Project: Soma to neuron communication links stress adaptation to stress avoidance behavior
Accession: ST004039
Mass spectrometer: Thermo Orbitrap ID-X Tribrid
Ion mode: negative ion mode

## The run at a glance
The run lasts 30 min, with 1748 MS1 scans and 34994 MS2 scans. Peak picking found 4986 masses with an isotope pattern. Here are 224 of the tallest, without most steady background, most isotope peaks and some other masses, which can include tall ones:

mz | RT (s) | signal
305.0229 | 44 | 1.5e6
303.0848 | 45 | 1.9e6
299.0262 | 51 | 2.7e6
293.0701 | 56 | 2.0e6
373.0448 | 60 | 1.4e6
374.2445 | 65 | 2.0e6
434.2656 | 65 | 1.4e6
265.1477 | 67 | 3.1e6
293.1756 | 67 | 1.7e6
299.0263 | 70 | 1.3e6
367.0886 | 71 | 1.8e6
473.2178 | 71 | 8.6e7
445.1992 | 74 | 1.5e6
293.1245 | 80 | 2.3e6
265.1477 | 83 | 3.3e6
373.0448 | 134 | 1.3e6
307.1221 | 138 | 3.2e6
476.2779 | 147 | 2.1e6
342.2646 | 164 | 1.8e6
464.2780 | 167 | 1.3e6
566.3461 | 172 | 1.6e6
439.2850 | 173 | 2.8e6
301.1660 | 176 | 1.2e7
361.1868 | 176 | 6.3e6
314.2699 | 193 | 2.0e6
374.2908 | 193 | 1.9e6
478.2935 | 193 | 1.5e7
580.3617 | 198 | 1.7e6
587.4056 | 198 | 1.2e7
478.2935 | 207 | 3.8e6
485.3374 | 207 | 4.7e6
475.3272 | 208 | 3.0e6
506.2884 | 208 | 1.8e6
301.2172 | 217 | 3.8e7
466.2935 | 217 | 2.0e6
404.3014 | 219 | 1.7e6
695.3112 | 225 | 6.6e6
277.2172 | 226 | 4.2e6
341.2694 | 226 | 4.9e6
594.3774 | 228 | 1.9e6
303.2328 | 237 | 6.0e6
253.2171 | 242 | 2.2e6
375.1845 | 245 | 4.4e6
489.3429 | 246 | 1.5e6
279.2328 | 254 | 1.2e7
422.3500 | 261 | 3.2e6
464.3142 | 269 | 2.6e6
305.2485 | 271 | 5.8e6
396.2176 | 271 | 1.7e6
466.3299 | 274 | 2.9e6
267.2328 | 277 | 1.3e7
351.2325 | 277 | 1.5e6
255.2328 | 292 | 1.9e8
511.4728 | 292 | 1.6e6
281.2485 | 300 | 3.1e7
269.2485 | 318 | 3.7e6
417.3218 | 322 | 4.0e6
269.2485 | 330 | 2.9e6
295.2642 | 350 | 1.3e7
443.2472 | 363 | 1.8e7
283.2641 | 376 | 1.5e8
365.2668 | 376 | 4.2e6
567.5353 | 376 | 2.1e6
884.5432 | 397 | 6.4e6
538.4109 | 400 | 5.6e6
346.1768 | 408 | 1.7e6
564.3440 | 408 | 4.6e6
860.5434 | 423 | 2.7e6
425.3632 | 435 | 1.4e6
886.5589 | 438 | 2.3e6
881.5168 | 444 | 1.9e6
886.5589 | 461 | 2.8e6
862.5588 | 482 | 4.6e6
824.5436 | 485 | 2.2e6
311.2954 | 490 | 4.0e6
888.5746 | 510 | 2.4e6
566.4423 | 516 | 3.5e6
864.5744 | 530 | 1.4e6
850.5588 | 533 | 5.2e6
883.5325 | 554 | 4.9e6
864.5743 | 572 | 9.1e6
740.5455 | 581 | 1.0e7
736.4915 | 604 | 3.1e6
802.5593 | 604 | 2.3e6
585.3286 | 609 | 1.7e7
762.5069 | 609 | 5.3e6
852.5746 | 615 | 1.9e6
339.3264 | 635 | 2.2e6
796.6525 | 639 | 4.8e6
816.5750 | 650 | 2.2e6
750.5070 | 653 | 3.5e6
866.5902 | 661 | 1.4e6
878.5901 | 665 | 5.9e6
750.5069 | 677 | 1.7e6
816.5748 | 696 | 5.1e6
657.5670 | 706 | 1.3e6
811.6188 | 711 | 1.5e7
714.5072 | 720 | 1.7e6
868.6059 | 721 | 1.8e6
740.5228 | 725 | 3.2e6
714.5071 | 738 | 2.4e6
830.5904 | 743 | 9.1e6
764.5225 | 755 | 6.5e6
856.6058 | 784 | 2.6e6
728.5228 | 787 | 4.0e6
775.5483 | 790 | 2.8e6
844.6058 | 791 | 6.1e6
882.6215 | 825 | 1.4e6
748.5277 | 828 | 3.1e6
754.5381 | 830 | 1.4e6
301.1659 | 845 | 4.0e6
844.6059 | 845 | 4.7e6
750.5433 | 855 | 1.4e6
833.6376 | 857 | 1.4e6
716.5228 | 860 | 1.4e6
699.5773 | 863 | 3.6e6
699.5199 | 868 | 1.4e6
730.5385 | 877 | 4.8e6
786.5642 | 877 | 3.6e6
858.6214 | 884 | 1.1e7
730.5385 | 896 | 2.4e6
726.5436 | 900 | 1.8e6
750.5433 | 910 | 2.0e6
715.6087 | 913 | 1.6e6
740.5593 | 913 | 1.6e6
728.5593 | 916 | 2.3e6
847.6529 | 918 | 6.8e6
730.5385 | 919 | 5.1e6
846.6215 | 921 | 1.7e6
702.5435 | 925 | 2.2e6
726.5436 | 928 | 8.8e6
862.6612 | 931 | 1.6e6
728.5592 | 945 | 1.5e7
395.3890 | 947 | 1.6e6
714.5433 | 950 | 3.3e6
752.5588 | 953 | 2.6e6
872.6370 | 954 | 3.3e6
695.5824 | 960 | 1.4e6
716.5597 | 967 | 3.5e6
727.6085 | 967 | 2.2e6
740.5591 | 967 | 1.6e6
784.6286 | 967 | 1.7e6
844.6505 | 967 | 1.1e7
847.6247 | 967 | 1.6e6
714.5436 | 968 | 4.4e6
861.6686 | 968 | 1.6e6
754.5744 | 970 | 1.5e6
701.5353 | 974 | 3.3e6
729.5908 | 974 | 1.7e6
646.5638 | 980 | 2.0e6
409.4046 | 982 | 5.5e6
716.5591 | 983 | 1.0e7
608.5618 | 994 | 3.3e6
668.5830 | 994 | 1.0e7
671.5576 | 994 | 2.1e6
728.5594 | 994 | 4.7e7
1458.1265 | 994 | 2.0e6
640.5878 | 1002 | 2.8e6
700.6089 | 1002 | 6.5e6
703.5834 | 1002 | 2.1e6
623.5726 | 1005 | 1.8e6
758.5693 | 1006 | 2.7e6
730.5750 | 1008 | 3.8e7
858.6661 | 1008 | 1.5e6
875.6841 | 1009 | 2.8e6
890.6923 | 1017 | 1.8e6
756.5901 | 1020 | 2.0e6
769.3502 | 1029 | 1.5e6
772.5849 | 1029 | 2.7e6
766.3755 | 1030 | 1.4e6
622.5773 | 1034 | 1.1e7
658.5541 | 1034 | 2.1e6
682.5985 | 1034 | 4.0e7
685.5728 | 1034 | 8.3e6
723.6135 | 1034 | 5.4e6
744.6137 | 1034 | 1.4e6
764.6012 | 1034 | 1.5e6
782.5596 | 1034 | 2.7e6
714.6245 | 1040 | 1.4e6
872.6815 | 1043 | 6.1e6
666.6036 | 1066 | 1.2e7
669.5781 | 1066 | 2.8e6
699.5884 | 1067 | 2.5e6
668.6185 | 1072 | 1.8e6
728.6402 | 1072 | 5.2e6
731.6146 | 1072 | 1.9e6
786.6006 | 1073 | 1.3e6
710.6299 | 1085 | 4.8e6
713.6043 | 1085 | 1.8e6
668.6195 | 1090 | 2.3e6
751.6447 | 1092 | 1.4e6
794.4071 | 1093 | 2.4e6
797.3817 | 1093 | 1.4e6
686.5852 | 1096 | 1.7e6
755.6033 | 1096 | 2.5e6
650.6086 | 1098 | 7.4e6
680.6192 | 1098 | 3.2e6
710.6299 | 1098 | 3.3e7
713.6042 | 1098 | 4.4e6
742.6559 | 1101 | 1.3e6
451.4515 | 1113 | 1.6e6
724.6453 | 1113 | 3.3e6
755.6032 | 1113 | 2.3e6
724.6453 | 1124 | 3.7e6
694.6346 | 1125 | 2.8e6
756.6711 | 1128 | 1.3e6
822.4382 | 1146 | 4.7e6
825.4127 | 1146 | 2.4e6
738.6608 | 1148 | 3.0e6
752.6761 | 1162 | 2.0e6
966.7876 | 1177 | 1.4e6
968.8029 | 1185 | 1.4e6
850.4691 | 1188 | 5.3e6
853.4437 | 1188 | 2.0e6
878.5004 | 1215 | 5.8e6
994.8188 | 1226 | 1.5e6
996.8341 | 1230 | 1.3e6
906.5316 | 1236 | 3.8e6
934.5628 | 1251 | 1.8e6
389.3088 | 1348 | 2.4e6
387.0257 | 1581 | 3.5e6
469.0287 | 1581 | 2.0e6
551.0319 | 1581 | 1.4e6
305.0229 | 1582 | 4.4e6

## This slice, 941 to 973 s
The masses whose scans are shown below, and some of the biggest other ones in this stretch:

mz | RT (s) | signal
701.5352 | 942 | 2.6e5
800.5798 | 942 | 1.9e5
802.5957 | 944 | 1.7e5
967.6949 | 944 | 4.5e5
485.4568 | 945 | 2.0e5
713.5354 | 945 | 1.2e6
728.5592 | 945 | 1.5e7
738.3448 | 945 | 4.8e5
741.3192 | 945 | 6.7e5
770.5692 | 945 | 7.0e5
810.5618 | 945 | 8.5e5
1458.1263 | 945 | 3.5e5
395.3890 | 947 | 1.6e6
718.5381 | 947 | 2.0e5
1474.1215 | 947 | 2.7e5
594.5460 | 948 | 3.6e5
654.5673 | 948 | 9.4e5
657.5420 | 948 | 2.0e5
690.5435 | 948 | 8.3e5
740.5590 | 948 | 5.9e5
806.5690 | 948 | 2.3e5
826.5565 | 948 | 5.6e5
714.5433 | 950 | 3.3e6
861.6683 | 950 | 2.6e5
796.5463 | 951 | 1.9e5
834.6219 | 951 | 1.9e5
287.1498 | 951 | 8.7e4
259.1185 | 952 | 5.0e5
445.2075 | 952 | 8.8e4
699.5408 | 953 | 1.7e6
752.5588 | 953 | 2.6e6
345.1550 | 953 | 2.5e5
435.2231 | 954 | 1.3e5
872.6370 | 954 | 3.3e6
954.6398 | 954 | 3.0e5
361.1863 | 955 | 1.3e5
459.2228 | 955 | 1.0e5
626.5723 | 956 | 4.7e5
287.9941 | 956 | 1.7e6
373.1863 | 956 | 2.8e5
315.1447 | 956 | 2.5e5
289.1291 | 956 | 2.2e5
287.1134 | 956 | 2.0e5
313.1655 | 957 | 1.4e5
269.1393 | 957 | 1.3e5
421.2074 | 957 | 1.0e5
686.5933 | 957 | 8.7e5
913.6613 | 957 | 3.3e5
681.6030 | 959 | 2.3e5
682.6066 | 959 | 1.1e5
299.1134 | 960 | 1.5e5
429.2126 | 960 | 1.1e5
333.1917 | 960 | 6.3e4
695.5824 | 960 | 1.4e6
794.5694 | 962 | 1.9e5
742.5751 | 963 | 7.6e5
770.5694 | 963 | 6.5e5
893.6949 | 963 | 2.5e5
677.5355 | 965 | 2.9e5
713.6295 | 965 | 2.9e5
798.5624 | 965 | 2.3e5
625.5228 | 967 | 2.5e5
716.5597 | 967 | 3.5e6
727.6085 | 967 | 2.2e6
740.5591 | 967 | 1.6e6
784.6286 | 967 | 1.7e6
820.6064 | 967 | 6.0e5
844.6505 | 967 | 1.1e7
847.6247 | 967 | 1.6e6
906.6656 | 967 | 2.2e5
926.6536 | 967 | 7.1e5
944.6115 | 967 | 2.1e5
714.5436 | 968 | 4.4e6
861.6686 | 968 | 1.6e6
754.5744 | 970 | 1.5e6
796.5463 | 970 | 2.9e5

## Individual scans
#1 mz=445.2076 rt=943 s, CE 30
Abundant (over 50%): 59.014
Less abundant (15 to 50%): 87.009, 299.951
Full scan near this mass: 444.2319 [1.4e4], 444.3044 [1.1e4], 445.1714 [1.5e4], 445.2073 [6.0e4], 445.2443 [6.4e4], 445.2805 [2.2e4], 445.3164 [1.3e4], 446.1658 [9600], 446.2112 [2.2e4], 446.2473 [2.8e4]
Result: Ion formula probably C21H33O10-. This ion alone may not settle the call. Confidence 0.88. The spectrum may be mixed.
Peak formulas, by exact mass:
- 87.009: C3H3O3-
- 59.014: C2H3O2-

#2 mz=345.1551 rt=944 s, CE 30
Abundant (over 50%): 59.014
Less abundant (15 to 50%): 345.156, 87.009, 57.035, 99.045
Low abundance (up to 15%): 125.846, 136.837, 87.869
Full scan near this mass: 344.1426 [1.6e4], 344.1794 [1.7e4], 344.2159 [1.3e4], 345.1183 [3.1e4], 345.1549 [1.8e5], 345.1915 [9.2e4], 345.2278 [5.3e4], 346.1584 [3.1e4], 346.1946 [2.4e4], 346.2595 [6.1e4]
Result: Composition C16H25O8-; not identified further. Confidence 0.97.
Peak formulas, by exact mass:
- 345.156: C16H25O8- (precursor)
- 99.045: C5H7O2-
- 87.009: C3H3O3-
- 59.014: C2H3O2-
- 57.035: C3H5O-

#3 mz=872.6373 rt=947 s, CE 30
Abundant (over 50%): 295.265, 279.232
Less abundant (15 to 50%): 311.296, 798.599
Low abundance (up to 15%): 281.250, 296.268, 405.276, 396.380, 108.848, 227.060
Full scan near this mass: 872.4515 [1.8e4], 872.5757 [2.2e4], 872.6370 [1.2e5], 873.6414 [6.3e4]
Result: Fragments are those of a phosphatidylcholine. Mass fits PC 19:1_19:1, C46H88NO8P, as [M+CH3COO]-. Chain lengths come from the fragments; sn-positions and double-bond positions are open.
Peak formulas, by exact mass:
- 405.276: C21H42O5P-
- 311.296: C20H39O2-
- 295.265: C19H35O2-
- 279.232: C18H31O2-

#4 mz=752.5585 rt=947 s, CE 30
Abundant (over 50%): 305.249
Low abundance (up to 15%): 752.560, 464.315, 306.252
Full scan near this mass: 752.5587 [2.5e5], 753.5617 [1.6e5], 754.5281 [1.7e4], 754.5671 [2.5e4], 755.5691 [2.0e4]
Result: Composition C43H79NO7P-; not identified further. Confidence 1.00.
Peak formulas, by exact mass:
- 752.560: C43H79NO7P- (precursor)
- 464.315: C23H47NO6P-
- 305.249: C20H33O2-

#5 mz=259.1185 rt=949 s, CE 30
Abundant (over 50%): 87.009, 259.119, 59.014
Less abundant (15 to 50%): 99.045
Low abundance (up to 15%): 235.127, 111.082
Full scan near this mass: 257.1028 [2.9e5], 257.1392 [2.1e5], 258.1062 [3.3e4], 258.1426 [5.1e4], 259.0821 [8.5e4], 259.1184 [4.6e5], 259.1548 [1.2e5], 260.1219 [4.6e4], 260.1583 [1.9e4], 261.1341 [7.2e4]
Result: Composition C12H19O6-; not identified further. Confidence 0.96.
Peak formulas, by exact mass:
- 259.119: C12H19O6- (precursor)
- 111.082: C7H11O- loss of C5H8O5
- 99.045: C5H7O2- loss of C7H12O4
- 87.009: C3H3O3- loss of C9H16O3
- 59.014: C2H3O2-

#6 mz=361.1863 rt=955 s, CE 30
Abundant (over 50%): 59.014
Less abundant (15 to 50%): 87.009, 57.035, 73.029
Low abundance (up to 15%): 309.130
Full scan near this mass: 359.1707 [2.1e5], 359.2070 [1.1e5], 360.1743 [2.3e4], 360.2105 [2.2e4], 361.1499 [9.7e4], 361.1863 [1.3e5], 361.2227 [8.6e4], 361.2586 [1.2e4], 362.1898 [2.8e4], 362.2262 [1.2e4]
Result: Composition C17H29O8-; not identified further. Confidence 0.99.
Peak formulas, by exact mass:
- 87.009: C3H3O3-
- 73.029: C3H5O2-
- 59.014: C2H3O2-
- 57.035: C3H5O-

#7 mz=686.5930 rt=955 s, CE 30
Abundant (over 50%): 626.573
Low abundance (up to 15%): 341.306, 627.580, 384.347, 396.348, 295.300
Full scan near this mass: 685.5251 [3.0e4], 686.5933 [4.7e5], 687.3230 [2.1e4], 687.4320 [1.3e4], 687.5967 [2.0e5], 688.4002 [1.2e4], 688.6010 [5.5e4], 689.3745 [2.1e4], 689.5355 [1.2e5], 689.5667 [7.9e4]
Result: Ion C40H80NO7-, likely [M+CH3COO]- of C38H77NO5; structure open. Confidence 0.98.
Peak formulas, by exact mass:
- 626.573: C38H76NO5- loss of C2H4O2
- 396.348: C24H46NO3-
- 384.347: C23H46NO3-
- 341.306: C21H41O3-
- 295.300: C20H39O-

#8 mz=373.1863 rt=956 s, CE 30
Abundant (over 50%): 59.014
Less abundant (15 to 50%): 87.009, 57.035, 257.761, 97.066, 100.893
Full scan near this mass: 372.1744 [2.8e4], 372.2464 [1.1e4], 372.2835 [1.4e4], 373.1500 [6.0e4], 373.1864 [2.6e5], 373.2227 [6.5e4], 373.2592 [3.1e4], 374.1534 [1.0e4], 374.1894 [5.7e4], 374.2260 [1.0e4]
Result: Composition C18H29O8-; not identified further. Confidence 0.98.
Peak formulas, by exact mass:
- 97.066: C6H9O-
- 87.009: C3H3O3-
- 59.014: C2H3O2-
- 57.035: C3H5O-

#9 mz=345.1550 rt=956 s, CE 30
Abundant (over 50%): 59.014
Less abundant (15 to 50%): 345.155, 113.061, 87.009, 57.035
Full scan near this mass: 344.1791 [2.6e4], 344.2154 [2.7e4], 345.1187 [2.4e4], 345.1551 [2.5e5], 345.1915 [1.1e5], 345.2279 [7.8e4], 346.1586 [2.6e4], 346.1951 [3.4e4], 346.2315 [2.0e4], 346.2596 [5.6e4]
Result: Composition C16H25O8-; not identified further. Confidence 0.97.
Peak formulas, by exact mass:
- 345.155: C16H25O8- (precursor)
- 113.061: C6H9O2-
- 87.009: C3H3O3-
- 59.014: C2H3O2-
- 57.035: C3H5O-

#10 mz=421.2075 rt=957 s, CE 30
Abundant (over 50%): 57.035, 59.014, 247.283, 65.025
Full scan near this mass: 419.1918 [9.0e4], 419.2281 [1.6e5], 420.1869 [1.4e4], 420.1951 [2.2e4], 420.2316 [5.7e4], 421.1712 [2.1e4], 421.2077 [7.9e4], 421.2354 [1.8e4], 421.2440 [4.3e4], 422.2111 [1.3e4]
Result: Composition C19H33O10-; not identified further. Confidence 0.91.
Peak formulas, by exact mass:
- 65.025: CH5O3-
- 59.014: C2H3O2-
- 57.035: C3H5O-

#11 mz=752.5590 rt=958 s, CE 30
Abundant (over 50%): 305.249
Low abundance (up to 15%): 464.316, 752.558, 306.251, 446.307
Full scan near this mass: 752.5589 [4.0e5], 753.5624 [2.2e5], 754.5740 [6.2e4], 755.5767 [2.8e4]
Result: Ion C43H79NO7P-, likely [M-H]- of C43H80NO7P; structure open. Confidence 0.98. Likely class: Glycerophospholipids.
Peak formulas, by exact mass:
- 752.558: C43H79NO7P- (precursor)
- 464.316: C23H47NO6P-
- 305.249: C20H33O2-

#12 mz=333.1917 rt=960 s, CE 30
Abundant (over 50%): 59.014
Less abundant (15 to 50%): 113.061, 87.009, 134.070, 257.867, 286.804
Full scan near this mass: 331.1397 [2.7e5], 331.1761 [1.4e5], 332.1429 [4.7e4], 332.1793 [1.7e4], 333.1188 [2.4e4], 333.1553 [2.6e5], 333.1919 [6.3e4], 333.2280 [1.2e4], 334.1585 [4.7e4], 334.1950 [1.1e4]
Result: Ion formula probably C16H29O7-. A better scan would help confirm this. Confidence 0.84. The spectrum may be mixed.
Peak formulas, by exact mass:
- 113.061: C6H9O2-
- 87.009: C3H3O3-
- 59.014: C2H3O2-

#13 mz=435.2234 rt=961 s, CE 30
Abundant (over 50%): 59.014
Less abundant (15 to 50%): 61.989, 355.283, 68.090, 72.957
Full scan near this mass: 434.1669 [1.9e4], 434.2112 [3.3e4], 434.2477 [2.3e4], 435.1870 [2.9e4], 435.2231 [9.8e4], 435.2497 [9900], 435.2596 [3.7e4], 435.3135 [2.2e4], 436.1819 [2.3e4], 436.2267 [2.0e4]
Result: Ion formula probably C20H35O10-. A better scan would help confirm this. Some main peaks are unassigned, so the spectrum may be mixed. The spectrum may be mixed.

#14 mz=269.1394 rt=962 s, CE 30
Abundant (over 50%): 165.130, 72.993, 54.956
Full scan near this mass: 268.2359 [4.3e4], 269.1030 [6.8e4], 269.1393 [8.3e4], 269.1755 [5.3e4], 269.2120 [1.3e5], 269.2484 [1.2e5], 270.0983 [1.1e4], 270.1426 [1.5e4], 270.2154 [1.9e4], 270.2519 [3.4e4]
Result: Composition C14H21O5-; not identified further. A better scan would help confirm this. The spectrum may be mixed.

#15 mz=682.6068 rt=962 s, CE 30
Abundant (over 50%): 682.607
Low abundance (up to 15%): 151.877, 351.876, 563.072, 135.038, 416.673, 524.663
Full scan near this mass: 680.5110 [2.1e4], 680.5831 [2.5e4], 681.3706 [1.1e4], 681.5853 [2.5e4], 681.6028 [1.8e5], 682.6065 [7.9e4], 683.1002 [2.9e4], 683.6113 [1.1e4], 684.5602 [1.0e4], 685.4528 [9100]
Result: Likely inorganic or metal-containing ion. Confidence 0.65.

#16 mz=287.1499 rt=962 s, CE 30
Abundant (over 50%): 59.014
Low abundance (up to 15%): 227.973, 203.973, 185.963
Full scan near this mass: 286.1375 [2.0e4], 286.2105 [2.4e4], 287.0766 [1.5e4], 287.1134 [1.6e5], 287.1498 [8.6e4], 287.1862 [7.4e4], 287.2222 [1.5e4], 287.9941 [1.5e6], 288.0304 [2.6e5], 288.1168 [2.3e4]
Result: Ion formula probably C14H23O6-. Confidence 0.57. The spectrum may be mixed.
Peak formulas, by exact mass:
- 59.014: C2H3O2-

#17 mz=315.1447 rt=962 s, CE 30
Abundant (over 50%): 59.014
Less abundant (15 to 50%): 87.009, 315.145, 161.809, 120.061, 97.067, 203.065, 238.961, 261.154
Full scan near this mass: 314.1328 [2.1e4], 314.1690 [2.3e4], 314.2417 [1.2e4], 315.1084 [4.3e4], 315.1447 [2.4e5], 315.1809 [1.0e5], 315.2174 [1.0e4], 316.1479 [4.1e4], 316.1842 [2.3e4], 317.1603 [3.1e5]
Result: Composition C15H23O7-; not identified further. A better scan would help confirm this. Confidence 0.91.
Peak formulas, by exact mass:
- 315.145: C15H23O7- (precursor)
- 97.067: C6H9O-
- 87.009: C3H3O3-
- 59.014: C2H3O2-

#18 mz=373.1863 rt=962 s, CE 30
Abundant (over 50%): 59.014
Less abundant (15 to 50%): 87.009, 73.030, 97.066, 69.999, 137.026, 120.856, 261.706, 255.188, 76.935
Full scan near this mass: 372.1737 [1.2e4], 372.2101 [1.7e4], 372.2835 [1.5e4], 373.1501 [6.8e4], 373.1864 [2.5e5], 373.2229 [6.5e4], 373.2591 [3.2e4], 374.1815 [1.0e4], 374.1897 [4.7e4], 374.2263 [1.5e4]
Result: Ion formula probably C18H29O8-. Confidence 0.82.
Peak formulas, by exact mass:
- 97.066: C6H9O-
- 87.009: C3H3O3-
- 73.030: C3H5O2-
- 59.014: C2H3O2-

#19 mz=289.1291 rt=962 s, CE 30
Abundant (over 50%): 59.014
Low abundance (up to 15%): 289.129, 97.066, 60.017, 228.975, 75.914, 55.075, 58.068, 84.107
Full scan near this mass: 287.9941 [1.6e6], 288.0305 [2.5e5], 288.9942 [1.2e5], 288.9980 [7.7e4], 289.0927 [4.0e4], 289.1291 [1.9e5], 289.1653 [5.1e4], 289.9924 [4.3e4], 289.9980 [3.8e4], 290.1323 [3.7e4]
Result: Ion formula probably C13H21O7-. A better scan would help confirm this. Confidence 0.88. The spectrum may be mixed.
Peak formulas, by exact mass:
- 289.129: C13H21O7- (precursor)
- 97.066: C6H9O- loss of C7H12O6
- 59.014: C2H3O2-

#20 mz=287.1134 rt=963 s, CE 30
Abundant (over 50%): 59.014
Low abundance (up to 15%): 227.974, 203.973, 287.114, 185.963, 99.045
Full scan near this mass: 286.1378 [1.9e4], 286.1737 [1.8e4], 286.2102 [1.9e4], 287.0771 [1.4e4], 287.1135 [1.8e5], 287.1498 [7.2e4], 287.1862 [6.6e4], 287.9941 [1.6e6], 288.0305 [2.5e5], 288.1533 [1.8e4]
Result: Ion formula probably C13H19O7-. Confidence 0.56.
Peak formulas, by exact mass:
- 287.114: C13H19O7- (precursor)
- 99.045: C5H7O2- loss of C8H12O5
- 59.014: C2H3O2-

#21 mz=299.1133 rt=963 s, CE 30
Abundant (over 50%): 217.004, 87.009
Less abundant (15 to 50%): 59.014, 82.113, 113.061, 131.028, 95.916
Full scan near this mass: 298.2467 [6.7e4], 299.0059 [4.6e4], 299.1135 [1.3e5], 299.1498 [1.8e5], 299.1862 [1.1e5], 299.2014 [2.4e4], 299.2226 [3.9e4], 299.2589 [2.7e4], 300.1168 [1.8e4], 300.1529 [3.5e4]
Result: Ion formula probably C14H19O7-. A better scan would help confirm this. The spectrum may be mixed.

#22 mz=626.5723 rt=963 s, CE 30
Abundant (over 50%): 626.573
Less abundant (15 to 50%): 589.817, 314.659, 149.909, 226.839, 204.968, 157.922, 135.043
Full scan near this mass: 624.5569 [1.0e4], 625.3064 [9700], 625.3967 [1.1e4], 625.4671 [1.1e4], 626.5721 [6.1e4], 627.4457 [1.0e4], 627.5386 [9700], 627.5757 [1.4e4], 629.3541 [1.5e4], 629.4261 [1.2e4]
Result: Appears at about the same time as scan 7, and the two masses fit one molecule, C38H77NO5, as [M+CH3COO]- there and [M-H]- here. Without that clue: Likely inorganic or metal-containing ion. Confidence 0.65.

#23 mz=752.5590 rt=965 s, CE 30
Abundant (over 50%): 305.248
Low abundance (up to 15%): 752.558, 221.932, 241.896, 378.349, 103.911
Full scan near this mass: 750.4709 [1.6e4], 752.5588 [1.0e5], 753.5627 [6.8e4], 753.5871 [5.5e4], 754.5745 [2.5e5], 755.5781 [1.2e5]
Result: Ion C43H79NO7P-, likely [M-H]- of C43H80NO7P; structure open. Confidence 0.79.
Peak formulas, by exact mass:
- 752.558: C43H79NO7P- (precursor)
- 305.248: C20H33O2-

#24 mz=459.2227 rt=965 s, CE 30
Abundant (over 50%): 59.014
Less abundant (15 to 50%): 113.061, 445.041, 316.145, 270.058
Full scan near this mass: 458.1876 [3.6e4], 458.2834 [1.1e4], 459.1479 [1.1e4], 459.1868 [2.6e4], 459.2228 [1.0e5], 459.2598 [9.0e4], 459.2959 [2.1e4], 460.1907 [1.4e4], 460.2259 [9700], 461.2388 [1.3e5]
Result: Ion formula probably C22H35O10-. A better scan would help confirm this. Confidence 0.84. The spectrum may be mixed.
Peak formulas, by exact mass:
- 113.061: C6H9O2-
- 59.014: C2H3O2-

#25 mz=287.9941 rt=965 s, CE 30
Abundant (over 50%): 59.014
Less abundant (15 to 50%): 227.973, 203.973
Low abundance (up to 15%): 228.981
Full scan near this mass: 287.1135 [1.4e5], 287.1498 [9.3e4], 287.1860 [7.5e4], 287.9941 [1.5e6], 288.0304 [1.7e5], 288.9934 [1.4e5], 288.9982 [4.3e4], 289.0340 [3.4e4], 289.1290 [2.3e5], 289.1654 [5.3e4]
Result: Mass differences fit C2H4O2 to 227.973. Tentative formulas, best first: C8H8N3O5P2-, score 0.63. Top candidate: [M-H]- of C8H9N3O5P2. Assuming C8H8N3O5P2-: fragments: 227.973 C6H4N3O3P2-, 203.973 C4H4N3O3P2-, 59.014 C2H3O2-.

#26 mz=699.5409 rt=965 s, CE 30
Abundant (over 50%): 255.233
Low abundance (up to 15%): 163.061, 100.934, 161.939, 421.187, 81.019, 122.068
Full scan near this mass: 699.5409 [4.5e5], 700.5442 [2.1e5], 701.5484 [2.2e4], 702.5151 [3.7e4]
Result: Ion formula probably C40H75O9-. A better scan would help confirm this. Confidence 0.82.
Peak formulas, by exact mass:
- 255.233: C16H31O2-
- 163.061: C6H11O5-

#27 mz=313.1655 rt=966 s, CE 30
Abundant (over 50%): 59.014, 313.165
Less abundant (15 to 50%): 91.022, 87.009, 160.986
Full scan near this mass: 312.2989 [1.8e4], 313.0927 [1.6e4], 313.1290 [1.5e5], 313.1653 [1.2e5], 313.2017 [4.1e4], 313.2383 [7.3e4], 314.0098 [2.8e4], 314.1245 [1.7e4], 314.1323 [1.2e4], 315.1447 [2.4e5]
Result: Ion formula probably C16H25O6-. Confidence 0.67. The spectrum may be mixed.
Peak formulas, by exact mass:
- 313.165: C16H25O6- (precursor)
- 87.009: C3H3O3-
- 59.014: C2H3O2-

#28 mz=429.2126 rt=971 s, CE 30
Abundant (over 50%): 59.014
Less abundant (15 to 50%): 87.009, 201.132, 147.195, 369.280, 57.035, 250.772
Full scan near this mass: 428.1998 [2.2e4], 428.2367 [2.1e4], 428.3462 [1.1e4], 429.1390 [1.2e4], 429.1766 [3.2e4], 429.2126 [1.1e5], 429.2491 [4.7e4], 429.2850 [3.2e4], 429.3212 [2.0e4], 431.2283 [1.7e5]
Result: Ion formula probably C21H33O9-. A better scan would help confirm this. Confidence 0.84. The spectrum may be mixed.
Peak formulas, by exact mass:
- 87.009: C3H3O3-
- 59.014: C2H3O2-
- 57.035: C3H5O-

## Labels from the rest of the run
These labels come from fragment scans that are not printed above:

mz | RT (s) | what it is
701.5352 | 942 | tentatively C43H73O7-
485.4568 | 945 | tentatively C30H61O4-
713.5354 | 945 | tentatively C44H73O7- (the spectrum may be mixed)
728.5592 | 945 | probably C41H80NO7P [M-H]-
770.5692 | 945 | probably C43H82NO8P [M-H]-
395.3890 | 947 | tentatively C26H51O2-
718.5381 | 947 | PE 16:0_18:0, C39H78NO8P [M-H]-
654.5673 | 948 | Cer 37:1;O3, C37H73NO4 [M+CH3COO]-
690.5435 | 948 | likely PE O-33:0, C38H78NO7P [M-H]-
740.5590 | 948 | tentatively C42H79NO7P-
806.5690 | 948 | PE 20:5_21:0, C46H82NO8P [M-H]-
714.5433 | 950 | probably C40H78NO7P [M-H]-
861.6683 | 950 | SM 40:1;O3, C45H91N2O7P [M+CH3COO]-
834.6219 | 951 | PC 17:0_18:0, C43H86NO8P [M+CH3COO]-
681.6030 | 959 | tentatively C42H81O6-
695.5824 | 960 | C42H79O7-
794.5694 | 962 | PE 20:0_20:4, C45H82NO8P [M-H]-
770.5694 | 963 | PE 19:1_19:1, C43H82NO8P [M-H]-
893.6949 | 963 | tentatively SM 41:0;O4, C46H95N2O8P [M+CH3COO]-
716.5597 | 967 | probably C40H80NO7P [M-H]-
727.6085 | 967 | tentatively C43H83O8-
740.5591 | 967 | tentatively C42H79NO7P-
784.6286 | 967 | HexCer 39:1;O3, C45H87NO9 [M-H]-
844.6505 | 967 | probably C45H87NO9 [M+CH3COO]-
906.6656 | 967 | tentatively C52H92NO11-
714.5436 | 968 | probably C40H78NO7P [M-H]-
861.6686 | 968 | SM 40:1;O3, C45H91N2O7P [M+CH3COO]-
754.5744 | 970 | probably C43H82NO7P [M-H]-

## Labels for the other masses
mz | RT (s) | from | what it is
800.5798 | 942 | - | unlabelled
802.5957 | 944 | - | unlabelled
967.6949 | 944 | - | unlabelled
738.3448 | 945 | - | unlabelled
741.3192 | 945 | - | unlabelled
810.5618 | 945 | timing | probably [M-H+CH3COONa]- of the molecule that gives 728.5592 (C41H80NO7P)
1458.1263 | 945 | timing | probably [2M-H]- of the molecule that gives 728.5592 (C41H80NO7P)
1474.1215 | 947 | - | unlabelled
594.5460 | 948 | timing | probably [M-H]- of the molecule that gives 654.5673 (Cer 37:1;O3)
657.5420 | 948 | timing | probably [M+NO3]- of the molecule that gives 654.5673 (Cer 37:1;O3)
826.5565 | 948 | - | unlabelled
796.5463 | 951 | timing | probably [M-H+CH3COONa]- of the molecule that gives 714.5433 (C40H78NO7P)
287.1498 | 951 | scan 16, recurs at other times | tentatively C14H23O6- (the spectrum may be mixed) (perhaps background, or a peak's tail)
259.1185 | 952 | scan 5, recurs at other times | C12H19O6- (perhaps background, or a peak's tail)
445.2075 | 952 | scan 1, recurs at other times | tentatively C21H33O10- (the spectrum may be mixed) (perhaps background, or a peak's tail)
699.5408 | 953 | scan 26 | tentatively C40H75O9-
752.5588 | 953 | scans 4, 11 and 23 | probably C43H80NO7P [M-H]-
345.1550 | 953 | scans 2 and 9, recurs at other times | C16H25O8- (perhaps background, or a peak's tail)
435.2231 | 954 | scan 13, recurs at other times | tentatively C20H35O10- (the spectrum may be mixed) (perhaps background, or a peak's tail)
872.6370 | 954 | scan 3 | PC 19:1_19:1, C46H88NO8P [M+CH3COO]-
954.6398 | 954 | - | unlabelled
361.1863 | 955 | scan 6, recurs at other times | C17H29O8- (perhaps background, or a peak's tail)
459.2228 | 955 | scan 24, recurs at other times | tentatively C22H35O10- (the spectrum may be mixed) (perhaps background, or a peak's tail)
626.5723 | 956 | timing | probably [M-H]- of the molecule that gives 686.5933 (C38H77NO5)
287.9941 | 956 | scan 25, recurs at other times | unlabelled (perhaps background, or a peak's tail)
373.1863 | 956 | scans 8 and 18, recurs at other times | C18H29O8- (perhaps background, or a peak's tail)
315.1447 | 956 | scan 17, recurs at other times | probably C15H23O7- (perhaps background, or a peak's tail)
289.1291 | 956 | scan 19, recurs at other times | tentatively C13H21O7- (the spectrum may be mixed) (perhaps background, or a peak's tail)
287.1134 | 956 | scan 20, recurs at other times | tentatively C13H19O7- (perhaps background, or a peak's tail)
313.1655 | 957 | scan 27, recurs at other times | tentatively C16H25O6- (the spectrum may be mixed) (perhaps background, or a peak's tail)
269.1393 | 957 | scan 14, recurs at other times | probably C14H21O5- (the spectrum may be mixed) (perhaps background, or a peak's tail)
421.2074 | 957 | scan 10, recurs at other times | C19H33O10- (perhaps background, or a peak's tail)
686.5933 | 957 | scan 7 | probably C38H77NO5 [M+CH3COO]-
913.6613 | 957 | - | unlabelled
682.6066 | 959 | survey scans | probably an isotope peak of 681.6030
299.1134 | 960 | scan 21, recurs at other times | tentatively C14H19O7- (the spectrum may be mixed) (perhaps background, or a peak's tail)
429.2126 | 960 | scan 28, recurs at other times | tentatively C21H33O9- (the spectrum may be mixed) (perhaps background, or a peak's tail)
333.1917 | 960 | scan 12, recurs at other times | tentatively C16H29O7- (the spectrum may be mixed) (perhaps background, or a peak's tail)
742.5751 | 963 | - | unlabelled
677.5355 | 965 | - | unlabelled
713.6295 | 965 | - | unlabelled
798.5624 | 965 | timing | probably [M-H+CH3COONa]- of the molecule that gives 716.5597 (C40H80NO7P)
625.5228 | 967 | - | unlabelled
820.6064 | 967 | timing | probably [M+Cl]- of the molecule that gives 784.6286 (HexCer 39:1;O3)
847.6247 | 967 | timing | probably [M+NO3]- of the molecule that gives 784.6286 (HexCer 39:1;O3)
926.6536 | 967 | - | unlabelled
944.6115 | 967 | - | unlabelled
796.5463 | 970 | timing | probably [M-H+CH3COONa]- of the molecule that gives 714.5436 (C40H78NO7P)

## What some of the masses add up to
- At 945 s, 3 masses probably come from one molecule, C41H80NO7P: 728.5592 [M-H]-, 810.5618 [M-H+CH3COONa]- and 1458.1263 [2M-H]-.
- At 948 s, 3 masses probably come from one molecule, Cer 37:1;O3 (C37H73NO4): 654.5673 [M+CH3COO]-, 594.5460 [M-H]- and 657.5420 [M+NO3]-.
- At 950 s, 2 masses probably come from one molecule, C40H78NO7P: 714.5433 [M-H]- and 796.5463 [M-H+CH3COONa]-.
- At 957 s, 2 masses probably come from one molecule, C38H77NO5: 686.5933 [M+CH3COO]- and 626.5723 [M-H]-.
- At 967 s, 3 masses probably come from one molecule, HexCer 39:1;O3 (C45H87NO9): 784.6286 [M-H]-, 820.6064 [M+Cl]- and 847.6247 [M+NO3]-.
- At 967 s, 2 masses probably come from one molecule, C40H80NO7P: 716.5597 [M-H]- and 798.5624 [M-H+CH3COONa]-.
- At 968 s, 2 masses probably come from one molecule, C40H78NO7P: 714.5436 [M-H]- and 796.5463 [M-H+CH3COONa]-.